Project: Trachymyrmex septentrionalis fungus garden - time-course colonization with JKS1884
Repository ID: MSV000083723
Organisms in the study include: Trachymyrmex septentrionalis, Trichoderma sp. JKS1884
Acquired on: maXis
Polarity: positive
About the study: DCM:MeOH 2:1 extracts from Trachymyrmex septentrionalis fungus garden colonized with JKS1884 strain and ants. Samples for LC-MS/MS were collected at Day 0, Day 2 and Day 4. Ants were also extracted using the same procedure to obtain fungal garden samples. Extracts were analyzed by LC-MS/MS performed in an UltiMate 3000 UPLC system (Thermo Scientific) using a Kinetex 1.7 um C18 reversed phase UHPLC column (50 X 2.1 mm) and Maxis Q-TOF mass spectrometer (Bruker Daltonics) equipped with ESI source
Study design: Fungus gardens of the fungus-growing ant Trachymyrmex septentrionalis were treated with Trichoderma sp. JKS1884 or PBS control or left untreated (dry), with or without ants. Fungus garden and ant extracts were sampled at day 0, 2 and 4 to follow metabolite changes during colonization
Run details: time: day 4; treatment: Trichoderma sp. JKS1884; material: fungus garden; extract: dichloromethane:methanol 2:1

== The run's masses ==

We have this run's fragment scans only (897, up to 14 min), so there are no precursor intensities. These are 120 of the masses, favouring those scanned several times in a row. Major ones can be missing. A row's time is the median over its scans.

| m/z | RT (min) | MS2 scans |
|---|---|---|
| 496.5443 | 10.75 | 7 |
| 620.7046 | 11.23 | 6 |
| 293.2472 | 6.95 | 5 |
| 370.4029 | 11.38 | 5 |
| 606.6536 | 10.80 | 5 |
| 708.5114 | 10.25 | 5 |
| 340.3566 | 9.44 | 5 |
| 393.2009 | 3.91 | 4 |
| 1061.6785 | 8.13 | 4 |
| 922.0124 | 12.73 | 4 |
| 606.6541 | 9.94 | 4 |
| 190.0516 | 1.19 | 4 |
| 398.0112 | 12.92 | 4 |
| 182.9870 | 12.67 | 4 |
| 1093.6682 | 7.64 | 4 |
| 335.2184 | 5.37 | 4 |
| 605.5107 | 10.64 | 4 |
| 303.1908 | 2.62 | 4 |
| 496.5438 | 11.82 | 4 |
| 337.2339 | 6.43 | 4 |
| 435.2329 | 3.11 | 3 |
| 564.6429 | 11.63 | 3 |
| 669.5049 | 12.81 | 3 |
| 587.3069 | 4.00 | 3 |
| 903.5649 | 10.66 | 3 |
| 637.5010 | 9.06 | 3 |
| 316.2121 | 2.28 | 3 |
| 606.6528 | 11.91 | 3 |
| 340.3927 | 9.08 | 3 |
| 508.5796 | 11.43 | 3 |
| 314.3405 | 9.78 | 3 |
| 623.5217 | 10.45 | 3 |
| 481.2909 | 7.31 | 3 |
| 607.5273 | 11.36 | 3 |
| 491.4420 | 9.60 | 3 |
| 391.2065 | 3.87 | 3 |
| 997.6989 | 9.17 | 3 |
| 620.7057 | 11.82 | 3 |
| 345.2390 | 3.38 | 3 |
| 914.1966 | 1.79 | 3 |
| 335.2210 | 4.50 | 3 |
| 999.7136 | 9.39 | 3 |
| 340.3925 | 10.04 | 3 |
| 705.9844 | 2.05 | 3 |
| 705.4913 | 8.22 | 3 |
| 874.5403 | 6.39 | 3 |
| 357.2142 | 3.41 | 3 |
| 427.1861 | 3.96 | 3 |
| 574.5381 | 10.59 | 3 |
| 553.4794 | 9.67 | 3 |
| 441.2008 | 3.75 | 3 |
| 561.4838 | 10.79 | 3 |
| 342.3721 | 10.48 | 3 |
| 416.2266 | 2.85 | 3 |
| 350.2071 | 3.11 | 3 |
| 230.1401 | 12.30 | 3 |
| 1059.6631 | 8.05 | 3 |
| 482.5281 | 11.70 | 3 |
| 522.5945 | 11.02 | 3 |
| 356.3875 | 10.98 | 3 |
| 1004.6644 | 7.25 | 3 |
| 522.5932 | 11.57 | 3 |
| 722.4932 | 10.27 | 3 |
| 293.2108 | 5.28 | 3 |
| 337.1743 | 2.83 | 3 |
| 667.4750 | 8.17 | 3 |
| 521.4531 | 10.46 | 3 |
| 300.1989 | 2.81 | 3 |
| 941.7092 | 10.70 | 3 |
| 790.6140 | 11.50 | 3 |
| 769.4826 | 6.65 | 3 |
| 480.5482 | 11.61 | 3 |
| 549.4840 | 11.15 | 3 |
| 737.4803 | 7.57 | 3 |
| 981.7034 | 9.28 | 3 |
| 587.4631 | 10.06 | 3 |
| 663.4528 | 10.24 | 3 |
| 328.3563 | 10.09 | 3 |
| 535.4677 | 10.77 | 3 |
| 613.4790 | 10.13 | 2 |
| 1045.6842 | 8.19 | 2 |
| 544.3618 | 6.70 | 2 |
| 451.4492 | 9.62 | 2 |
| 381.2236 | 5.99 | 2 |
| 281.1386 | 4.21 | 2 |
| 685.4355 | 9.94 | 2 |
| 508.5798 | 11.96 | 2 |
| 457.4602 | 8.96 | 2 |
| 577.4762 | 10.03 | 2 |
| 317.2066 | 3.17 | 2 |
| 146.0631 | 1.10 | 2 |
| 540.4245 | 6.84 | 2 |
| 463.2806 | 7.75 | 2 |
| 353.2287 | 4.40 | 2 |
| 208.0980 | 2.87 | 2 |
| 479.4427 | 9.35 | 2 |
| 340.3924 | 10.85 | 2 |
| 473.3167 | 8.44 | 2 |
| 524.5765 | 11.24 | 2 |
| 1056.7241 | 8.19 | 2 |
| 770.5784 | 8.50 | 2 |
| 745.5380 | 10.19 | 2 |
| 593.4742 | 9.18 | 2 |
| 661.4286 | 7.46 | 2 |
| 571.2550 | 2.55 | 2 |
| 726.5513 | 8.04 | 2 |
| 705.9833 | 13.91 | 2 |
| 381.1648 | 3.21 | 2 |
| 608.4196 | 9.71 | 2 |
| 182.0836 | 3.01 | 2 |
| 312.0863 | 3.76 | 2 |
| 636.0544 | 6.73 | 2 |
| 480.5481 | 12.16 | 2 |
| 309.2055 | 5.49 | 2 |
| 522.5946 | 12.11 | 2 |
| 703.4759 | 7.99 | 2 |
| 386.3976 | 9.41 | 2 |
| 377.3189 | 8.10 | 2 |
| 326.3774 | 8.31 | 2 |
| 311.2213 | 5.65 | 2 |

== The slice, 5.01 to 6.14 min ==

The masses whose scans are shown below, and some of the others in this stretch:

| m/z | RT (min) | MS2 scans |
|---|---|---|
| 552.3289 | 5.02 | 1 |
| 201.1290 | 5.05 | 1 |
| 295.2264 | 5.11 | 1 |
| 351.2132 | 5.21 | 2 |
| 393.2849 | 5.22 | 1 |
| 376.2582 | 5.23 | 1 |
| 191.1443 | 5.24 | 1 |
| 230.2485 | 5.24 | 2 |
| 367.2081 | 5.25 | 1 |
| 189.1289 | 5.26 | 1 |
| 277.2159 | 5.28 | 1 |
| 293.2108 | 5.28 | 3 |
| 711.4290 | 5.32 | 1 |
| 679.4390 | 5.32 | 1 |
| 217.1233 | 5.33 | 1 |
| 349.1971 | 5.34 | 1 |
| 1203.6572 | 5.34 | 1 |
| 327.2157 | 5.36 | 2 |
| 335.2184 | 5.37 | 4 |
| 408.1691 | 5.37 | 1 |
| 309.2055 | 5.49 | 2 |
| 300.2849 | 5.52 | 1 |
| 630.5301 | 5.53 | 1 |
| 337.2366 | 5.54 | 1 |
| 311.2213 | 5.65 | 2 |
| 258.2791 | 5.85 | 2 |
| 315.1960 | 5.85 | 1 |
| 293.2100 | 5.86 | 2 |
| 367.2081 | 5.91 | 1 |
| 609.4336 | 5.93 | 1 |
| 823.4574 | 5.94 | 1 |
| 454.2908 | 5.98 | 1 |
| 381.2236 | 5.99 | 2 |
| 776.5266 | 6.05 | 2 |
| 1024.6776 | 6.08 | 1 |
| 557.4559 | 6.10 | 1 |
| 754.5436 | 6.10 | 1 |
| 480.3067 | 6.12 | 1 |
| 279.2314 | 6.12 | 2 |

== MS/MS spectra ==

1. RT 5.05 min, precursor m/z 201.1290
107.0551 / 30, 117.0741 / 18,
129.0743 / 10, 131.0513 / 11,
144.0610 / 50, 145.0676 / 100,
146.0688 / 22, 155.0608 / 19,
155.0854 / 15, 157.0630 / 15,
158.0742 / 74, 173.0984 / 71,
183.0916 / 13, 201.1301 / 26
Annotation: Losses from the precursor: C2H4 to 173.0984, C4H8 to 145.0676.

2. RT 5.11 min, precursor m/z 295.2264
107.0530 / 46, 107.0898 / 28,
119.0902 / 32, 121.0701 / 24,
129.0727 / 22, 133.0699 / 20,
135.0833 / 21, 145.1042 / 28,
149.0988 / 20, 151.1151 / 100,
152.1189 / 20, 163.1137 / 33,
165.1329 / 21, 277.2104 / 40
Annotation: Ion formula C18H31O3+; adduct and structure open. This scan alone may not settle the call. Much of the strong signal is not assigned to this ion.

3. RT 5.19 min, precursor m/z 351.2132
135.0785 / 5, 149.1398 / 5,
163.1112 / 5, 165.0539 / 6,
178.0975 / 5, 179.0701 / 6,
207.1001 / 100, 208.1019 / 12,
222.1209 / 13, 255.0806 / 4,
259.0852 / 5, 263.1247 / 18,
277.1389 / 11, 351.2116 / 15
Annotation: Ion C18H32NaO5+, likely [M+Na]+ of C18H32O5; structure open. This scan alone may not settle the call.

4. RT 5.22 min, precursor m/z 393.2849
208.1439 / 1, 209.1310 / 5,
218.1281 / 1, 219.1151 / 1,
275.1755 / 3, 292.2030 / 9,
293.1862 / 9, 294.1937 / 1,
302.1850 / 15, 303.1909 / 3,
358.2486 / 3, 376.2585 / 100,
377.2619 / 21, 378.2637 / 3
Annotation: Fragment formulas: 293.1862 C16H25N2O3+, 292.2030 C16H26N3O2+, 209.1310 C11H17N2O2+. Ion formula C21H37N4O3+; adduct and structure open.

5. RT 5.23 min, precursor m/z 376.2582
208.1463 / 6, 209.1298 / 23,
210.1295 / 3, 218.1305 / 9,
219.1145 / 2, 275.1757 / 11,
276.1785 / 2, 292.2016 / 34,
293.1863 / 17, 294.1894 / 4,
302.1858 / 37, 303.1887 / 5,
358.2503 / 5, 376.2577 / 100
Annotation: Losses from the precursor: H2O to 358.2503. Candidate ion formulas, none certain: C21H34N3O3+, score 0.87. The first would be C21H33N3O3 as [M+H]+. Assuming C21H34N3O3+: assigned ions: 302.1858 C17H24N3O2+, 292.2016 C16H26N3O2+.

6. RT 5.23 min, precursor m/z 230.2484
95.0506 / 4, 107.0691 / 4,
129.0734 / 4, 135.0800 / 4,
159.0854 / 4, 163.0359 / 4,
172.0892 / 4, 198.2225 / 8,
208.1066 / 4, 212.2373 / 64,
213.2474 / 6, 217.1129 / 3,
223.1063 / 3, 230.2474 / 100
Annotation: Losses from the precursor: CH4O to 198.2225. Assigned ions: 212.2373 C14H30N+, 198.2225 C13H28N+. Best ion formula, uncertain: C14H32NO+.
Chance of each structure for C14H31NO [M+H]+: 12-(dimethylamino)dodecan-6-ol, CCCCCC(O)CCCCCCN(C)C 0.12 | 12-(dimethylamino)dodecan-2-ol, CC(O)CCCCCCCCCCN(C)C 0.05 | 14-aminotetradecan-1-ol, NCCCCCCCCCCCCCCO 0.04 | 1-(dimethylamino)dodecan-2-ol, CCCCCCCCCCC(O)CN(C)C 0.03 | none of these 0.76

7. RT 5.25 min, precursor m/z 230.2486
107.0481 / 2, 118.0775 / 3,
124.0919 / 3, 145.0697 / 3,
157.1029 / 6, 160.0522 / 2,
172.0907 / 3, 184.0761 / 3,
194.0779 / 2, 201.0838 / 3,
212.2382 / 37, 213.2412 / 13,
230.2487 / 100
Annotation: Best ion formula, uncertain: C14H32NO+. This scan alone may not settle the call.
Chance of each structure for C14H31NO [M+H]+: 12-(dimethylamino)dodecan-6-ol, CCCCCC(O)CCCCCCN(C)C 0.08 | 12-(dimethylamino)dodecan-2-ol, CC(O)CCCCCCCCCCN(C)C 0.03 | 14-aminotetradecan-1-ol, NCCCCCCCCCCCCCCO 0.03 | none of these 0.86

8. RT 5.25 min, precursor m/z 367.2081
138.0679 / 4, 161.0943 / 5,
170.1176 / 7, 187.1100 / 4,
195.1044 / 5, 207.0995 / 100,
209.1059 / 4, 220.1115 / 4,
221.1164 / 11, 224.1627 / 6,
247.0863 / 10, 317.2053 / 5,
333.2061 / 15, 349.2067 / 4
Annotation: Best ion formula, uncertain: C18H32NaO6+. This scan alone may not settle the call.

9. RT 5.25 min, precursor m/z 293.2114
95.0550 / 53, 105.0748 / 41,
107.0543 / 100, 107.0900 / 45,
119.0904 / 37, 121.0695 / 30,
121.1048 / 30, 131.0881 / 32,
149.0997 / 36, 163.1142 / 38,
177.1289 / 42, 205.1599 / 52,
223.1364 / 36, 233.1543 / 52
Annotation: Ion formula C18H29O3+; adduct and structure open. This scan alone may not settle the call. Much of the strong signal is not assigned to this ion.

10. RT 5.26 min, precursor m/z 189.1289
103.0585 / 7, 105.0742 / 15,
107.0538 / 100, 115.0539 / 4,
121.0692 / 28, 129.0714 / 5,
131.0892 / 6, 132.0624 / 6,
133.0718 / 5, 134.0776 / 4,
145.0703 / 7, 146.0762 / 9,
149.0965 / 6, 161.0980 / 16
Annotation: Losses from the precursor: C2H4 to 161.0980. By mass alone: 129.0714 C10H9+.

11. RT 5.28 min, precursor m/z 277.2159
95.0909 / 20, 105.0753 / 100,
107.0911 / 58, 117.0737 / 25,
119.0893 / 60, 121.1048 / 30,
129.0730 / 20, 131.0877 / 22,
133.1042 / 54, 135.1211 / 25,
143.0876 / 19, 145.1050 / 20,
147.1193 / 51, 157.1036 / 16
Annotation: Ion formula C18H29O2+; adduct and structure open. This scan alone may not settle the call. Much of the strong signal is not assigned to this ion.

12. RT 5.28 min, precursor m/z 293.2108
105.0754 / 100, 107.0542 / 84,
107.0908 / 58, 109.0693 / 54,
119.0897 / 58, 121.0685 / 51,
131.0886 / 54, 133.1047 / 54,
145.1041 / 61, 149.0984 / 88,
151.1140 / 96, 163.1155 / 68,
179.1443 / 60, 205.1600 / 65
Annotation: Assigned ions: 205.1600 C14H21O+, 179.1443 C12H19O+. Ion formula C18H29O3+; adduct and structure open. Much of the strong signal is not assigned to this ion.

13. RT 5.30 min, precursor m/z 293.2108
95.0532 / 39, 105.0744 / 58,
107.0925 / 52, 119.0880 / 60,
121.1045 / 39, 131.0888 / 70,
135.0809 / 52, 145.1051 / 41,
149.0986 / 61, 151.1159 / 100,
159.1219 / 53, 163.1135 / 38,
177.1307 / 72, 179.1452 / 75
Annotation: Peaks explained: 179.1452 C12H19O+, 163.1135 C11H15O+, 135.0809 C9H11O+. Ion formula C18H29O3+; adduct and structure open. Much of the strong signal is not assigned to this ion.

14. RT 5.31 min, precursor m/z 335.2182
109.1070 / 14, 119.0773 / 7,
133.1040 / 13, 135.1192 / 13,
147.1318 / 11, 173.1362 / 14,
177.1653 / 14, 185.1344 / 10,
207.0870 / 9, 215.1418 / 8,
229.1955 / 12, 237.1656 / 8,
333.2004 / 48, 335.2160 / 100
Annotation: Unassigned.

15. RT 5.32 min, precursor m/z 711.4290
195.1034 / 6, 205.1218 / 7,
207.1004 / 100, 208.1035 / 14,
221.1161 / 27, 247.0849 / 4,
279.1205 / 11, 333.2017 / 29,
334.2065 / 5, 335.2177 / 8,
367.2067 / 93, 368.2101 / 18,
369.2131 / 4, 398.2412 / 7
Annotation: Best ion formula, uncertain: C36H64NaO12+.

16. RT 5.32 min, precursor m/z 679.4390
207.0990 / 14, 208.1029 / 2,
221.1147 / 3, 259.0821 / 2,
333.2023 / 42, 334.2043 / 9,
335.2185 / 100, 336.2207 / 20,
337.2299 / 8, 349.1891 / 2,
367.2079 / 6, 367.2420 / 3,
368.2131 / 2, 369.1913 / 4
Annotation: Best ion formula, uncertain: C36H64NaO10+. This scan alone may not settle the call.

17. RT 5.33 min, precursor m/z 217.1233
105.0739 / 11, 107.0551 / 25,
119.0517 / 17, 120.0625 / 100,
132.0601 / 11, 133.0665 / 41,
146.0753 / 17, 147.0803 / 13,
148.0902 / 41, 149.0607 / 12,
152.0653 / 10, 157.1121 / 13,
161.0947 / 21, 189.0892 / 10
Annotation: Best ion formula, uncertain: C14H17O2+. This scan alone may not settle the call. Much of the strong signal is not assigned to this ion.

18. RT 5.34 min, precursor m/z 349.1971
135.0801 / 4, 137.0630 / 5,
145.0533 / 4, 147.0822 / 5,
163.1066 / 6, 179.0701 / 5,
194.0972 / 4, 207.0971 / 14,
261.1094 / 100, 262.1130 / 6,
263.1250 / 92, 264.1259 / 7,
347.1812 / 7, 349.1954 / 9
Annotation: Best ion formula, uncertain: C18H30NaO5+. This ion alone may not settle the call.

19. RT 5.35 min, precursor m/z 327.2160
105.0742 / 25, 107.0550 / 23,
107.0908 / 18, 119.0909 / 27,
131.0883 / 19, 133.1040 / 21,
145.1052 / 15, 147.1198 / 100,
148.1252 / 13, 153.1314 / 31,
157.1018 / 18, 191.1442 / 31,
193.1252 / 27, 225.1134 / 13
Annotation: Best ion formula, uncertain: C18H31O5+. This scan alone may not settle the call. Much of the strong signal is not assigned to this ion.

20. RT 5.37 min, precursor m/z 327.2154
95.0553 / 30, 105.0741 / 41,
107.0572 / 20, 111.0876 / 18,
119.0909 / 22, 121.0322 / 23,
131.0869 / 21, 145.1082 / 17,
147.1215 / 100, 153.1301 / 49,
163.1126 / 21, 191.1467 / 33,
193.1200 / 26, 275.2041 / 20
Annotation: Best ion formula, uncertain: C18H31O5+. This scan alone may not settle the call. Much of the strong signal is not assigned to this ion.

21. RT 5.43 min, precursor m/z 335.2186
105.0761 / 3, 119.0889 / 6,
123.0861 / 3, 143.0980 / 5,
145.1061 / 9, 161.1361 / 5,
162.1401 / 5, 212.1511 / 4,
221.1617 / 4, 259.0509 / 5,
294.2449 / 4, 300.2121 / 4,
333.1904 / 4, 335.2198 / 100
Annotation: Best ion formula, uncertain: C18H32NaO4+. This scan alone may not settle the call.

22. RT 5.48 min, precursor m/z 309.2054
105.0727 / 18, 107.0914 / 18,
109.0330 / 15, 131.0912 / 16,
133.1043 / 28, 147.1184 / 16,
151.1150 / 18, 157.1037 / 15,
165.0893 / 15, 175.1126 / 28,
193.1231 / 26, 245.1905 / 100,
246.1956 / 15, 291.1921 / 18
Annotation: Losses from the precursor: CH2O2 + H2O to 245.1905. Ion formula C18H29O4+; adduct and structure open. This scan alone may not settle the call.

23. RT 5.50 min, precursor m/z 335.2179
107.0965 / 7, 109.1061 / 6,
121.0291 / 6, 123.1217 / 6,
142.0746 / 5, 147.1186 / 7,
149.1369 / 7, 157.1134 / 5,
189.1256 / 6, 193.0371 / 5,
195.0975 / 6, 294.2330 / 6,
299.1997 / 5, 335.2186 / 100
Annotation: Losses from the precursor: 2 H2O to 299.1997. Best ion formula, uncertain: C18H32NaO4+. This scan alone may not settle the call.

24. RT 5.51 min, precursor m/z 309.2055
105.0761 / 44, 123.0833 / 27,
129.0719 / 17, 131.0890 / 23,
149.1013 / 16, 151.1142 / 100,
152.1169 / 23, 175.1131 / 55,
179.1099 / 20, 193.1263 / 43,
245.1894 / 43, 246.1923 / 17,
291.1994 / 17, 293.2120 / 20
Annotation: Ion formula C18H29O4+; adduct and structure open. This scan alone may not settle the call. Much of the strong signal is not assigned to this ion.

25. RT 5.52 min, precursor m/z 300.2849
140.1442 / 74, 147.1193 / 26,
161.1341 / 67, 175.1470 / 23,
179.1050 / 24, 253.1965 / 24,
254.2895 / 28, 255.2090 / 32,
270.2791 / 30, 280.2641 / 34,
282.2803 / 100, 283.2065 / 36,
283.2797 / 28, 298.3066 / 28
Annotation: Not annotated.

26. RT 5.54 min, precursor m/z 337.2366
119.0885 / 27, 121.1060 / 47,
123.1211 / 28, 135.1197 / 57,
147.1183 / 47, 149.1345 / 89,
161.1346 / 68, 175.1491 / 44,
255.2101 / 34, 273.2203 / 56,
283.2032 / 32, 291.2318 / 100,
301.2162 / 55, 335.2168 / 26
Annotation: Ion formula C20H33O4+; adduct and structure open. This scan alone may not settle the call.

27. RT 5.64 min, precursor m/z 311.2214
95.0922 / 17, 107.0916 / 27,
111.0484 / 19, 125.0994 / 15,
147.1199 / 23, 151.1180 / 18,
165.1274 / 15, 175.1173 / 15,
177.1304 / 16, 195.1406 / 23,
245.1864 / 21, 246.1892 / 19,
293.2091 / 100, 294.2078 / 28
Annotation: Ion formula C18H31O4+; adduct and structure open. Much of the strong signal is not assigned to this ion.

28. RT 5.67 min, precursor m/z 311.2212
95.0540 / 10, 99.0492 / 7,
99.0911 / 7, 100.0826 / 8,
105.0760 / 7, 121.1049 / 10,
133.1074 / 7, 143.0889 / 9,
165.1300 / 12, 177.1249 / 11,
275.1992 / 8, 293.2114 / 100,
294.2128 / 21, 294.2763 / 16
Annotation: Losses from the precursor: H2O to 293.2114. Ion C18H31O4+, likely [M+H]+ of C18H30O4; structure open.

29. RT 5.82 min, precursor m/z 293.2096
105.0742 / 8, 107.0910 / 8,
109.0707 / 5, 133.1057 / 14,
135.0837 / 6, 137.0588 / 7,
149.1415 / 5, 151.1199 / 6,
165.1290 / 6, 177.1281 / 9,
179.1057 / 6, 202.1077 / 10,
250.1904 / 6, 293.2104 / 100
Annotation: Assigned ions: 177.1281 C12H17O+, 165.1290 C11H17O+. Best ion formula, uncertain: C18H29O3+.

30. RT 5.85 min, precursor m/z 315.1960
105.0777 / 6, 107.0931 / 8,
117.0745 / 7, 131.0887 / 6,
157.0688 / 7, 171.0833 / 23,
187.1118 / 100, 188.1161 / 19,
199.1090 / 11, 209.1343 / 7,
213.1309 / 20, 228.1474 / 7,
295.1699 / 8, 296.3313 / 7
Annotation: Fragments: 209.1343 C16H17+, 187.1118 C13H15O+. [M+H]+ of C20H26O3; probably CC(C)c1ccc2c(c1)C(=O)CC1C(C)(C(=O)O)CCCC21C or a near isomer.
Chance of each structure for C20H26O3 [M+H]+: CC(C)c1ccc2c(c1)C(=O)CC1C(C)(C(=O)O)CCCC21C 0.43 | none of these 0.57

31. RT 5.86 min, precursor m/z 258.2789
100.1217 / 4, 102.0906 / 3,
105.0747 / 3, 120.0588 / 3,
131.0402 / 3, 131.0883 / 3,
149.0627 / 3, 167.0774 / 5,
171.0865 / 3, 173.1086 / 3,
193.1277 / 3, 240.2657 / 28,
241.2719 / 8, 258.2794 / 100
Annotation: Best ion formula, uncertain: C16H36NO+. This scan alone may not settle the call.

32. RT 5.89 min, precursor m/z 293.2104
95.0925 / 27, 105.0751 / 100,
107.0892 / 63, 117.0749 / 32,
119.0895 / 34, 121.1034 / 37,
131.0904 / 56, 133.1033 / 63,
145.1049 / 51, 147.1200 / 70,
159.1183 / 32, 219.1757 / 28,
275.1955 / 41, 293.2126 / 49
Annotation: Assigned product ions: 219.1757 C15H23O+, 159.1183 C12H15+. Ion formula C18H29O3+; adduct and structure open. Much of the strong signal is not assigned to this ion.

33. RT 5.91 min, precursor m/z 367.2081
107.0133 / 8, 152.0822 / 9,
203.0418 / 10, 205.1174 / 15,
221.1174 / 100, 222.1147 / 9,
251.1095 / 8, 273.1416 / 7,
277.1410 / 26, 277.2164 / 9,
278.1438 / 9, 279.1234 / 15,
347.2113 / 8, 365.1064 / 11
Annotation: Assigned ions: 279.1234 C13H20NaO5+, 277.1410 C14H22NaO4+, 221.1174 C11H18NaO3+. Best ion formula, uncertain: C18H32NaO6+.

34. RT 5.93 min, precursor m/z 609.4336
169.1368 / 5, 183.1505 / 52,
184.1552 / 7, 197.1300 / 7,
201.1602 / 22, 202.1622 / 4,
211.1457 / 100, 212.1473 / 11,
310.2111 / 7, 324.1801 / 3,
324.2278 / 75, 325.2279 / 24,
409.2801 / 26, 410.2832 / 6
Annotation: Assigned ions: 409.2801 C16H37N6O6+, 310.2111 C11H28N5O5+, 211.1457 C11H19N2O2+, 201.1602 C10H21N2O2+, 197.1300 C10H17N2O2+, 183.1505 C10H19N2O+. Ion C31H57N6O6+, likely [M+H]+ of C31H56N6O6; structure open.
Chance of each structure for C31H56N6O6 [M+H]+: CCC(C)C(NC(=O)C1CCCN1)C(=O)NC(CC(C)C)C(=O)NC(C)(C)C(=O)N1CCCC1C(=O)NC(CO)C(C)C 0.13 | none of these 0.87

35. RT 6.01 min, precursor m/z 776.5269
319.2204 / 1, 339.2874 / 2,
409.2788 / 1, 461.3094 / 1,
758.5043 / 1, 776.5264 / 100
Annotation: Ion C38H71N7NaO8+, likely [M+Na]+ of C38H71N7O8; structure open. This ion alone may not settle the call.

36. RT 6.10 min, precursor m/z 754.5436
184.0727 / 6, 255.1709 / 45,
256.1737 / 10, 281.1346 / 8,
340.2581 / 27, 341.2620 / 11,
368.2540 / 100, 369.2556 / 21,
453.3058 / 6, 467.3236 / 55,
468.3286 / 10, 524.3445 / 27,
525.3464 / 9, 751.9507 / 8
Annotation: Appears at about the same time as scan 35, and together they fit one molecule, C38H71N7O8, as [M+Na]+ there and [M+H]+ here. Fragment formulas: 453.3058 C18H41N6O7+, 340.2581 C13H34N5O5+, 255.1709 C13H23N2O3+. [M+H]+ of C38H71N7O8; a weak lead is Hypocrin NPDG C, CCCCCCCC(=O)NC(C)(C)C(=O)NCC(=O)NC(CC(C)C)C(=O)NC(C)(C)C(=O)NCC(=O)NC(C(=O)NC(CO)CC(C)C)C(C)CC or something close to it. Likely class: Polypeptides.

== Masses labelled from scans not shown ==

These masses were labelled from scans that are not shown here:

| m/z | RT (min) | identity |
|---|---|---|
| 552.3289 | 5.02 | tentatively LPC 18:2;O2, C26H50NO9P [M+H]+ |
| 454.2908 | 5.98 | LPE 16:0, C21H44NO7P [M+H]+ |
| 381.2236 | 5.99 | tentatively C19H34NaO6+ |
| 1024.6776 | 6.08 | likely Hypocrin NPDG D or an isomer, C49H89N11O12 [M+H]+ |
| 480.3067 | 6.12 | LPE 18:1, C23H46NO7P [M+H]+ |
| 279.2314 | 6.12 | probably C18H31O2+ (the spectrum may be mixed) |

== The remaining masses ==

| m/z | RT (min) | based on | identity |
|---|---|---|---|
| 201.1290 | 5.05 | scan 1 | unknown |
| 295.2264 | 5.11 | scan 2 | probably C18H31O3+ (the spectrum may be mixed) |
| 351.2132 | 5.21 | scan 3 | probably C18H32O5 [M+Na]+ |
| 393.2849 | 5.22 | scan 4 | probably C21H37N4O3+ |
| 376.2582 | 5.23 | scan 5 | unknown |
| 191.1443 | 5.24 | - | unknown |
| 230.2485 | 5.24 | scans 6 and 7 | tentatively C14H32NO+ |
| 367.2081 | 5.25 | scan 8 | tentatively C18H32NaO6+ |
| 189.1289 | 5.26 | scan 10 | unknown |
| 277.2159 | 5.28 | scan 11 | probably C18H29O2+ (the spectrum may be mixed) |
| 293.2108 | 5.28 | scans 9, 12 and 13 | probably C18H29O3+ (the spectrum may be mixed) |
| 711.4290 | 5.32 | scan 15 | tentatively C36H64NaO12+ |
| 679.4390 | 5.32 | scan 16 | tentatively C36H64NaO10+ |
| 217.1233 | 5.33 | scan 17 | tentatively C14H17O2+ (the spectrum may be mixed) |
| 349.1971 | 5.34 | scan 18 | tentatively C18H30NaO5+ |
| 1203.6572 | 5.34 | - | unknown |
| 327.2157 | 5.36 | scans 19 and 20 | tentatively C18H31O5+ (the spectrum may be mixed) |
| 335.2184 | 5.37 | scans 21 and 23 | tentatively C18H32NaO4+ |
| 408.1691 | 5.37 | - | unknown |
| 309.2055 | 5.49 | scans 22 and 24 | probably C18H29O4+ |
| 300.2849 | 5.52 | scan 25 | unknown |
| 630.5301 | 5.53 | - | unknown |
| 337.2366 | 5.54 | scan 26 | probably C20H33O4+ |
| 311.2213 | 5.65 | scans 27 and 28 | probably C18H30O4 [M+H]+ |
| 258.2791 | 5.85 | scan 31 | tentatively C16H36NO+ |
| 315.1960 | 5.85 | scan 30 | likely CC(C)c1ccc2c(c1)C(=O)CC1C(C)(C(=O)O)CCCC21C or an isomer, C20H26O3 [M+H]+ |
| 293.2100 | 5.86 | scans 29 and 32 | tentatively C18H29O3+ |
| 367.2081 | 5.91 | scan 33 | tentatively C18H32NaO6+ |
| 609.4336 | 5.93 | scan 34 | probably C31H56N6O6 [M+H]+ |
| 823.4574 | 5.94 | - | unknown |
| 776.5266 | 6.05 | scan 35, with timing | probably [M+Na]+ of the molecule that gives 754.5436 (tentatively Hypocrin NPDG C or an isomer) |
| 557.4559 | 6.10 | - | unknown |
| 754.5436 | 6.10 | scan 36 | tentatively Hypocrin NPDG C or an isomer, C38H71N7O8 [M+H]+ |

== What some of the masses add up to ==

- At 6.10 min, 2 masses probably come from one molecule, tentatively Hypocrin NPDG C or an isomer (C38H71N7O8): 754.5436 [M+H]+ and 776.5266 [M+Na]+.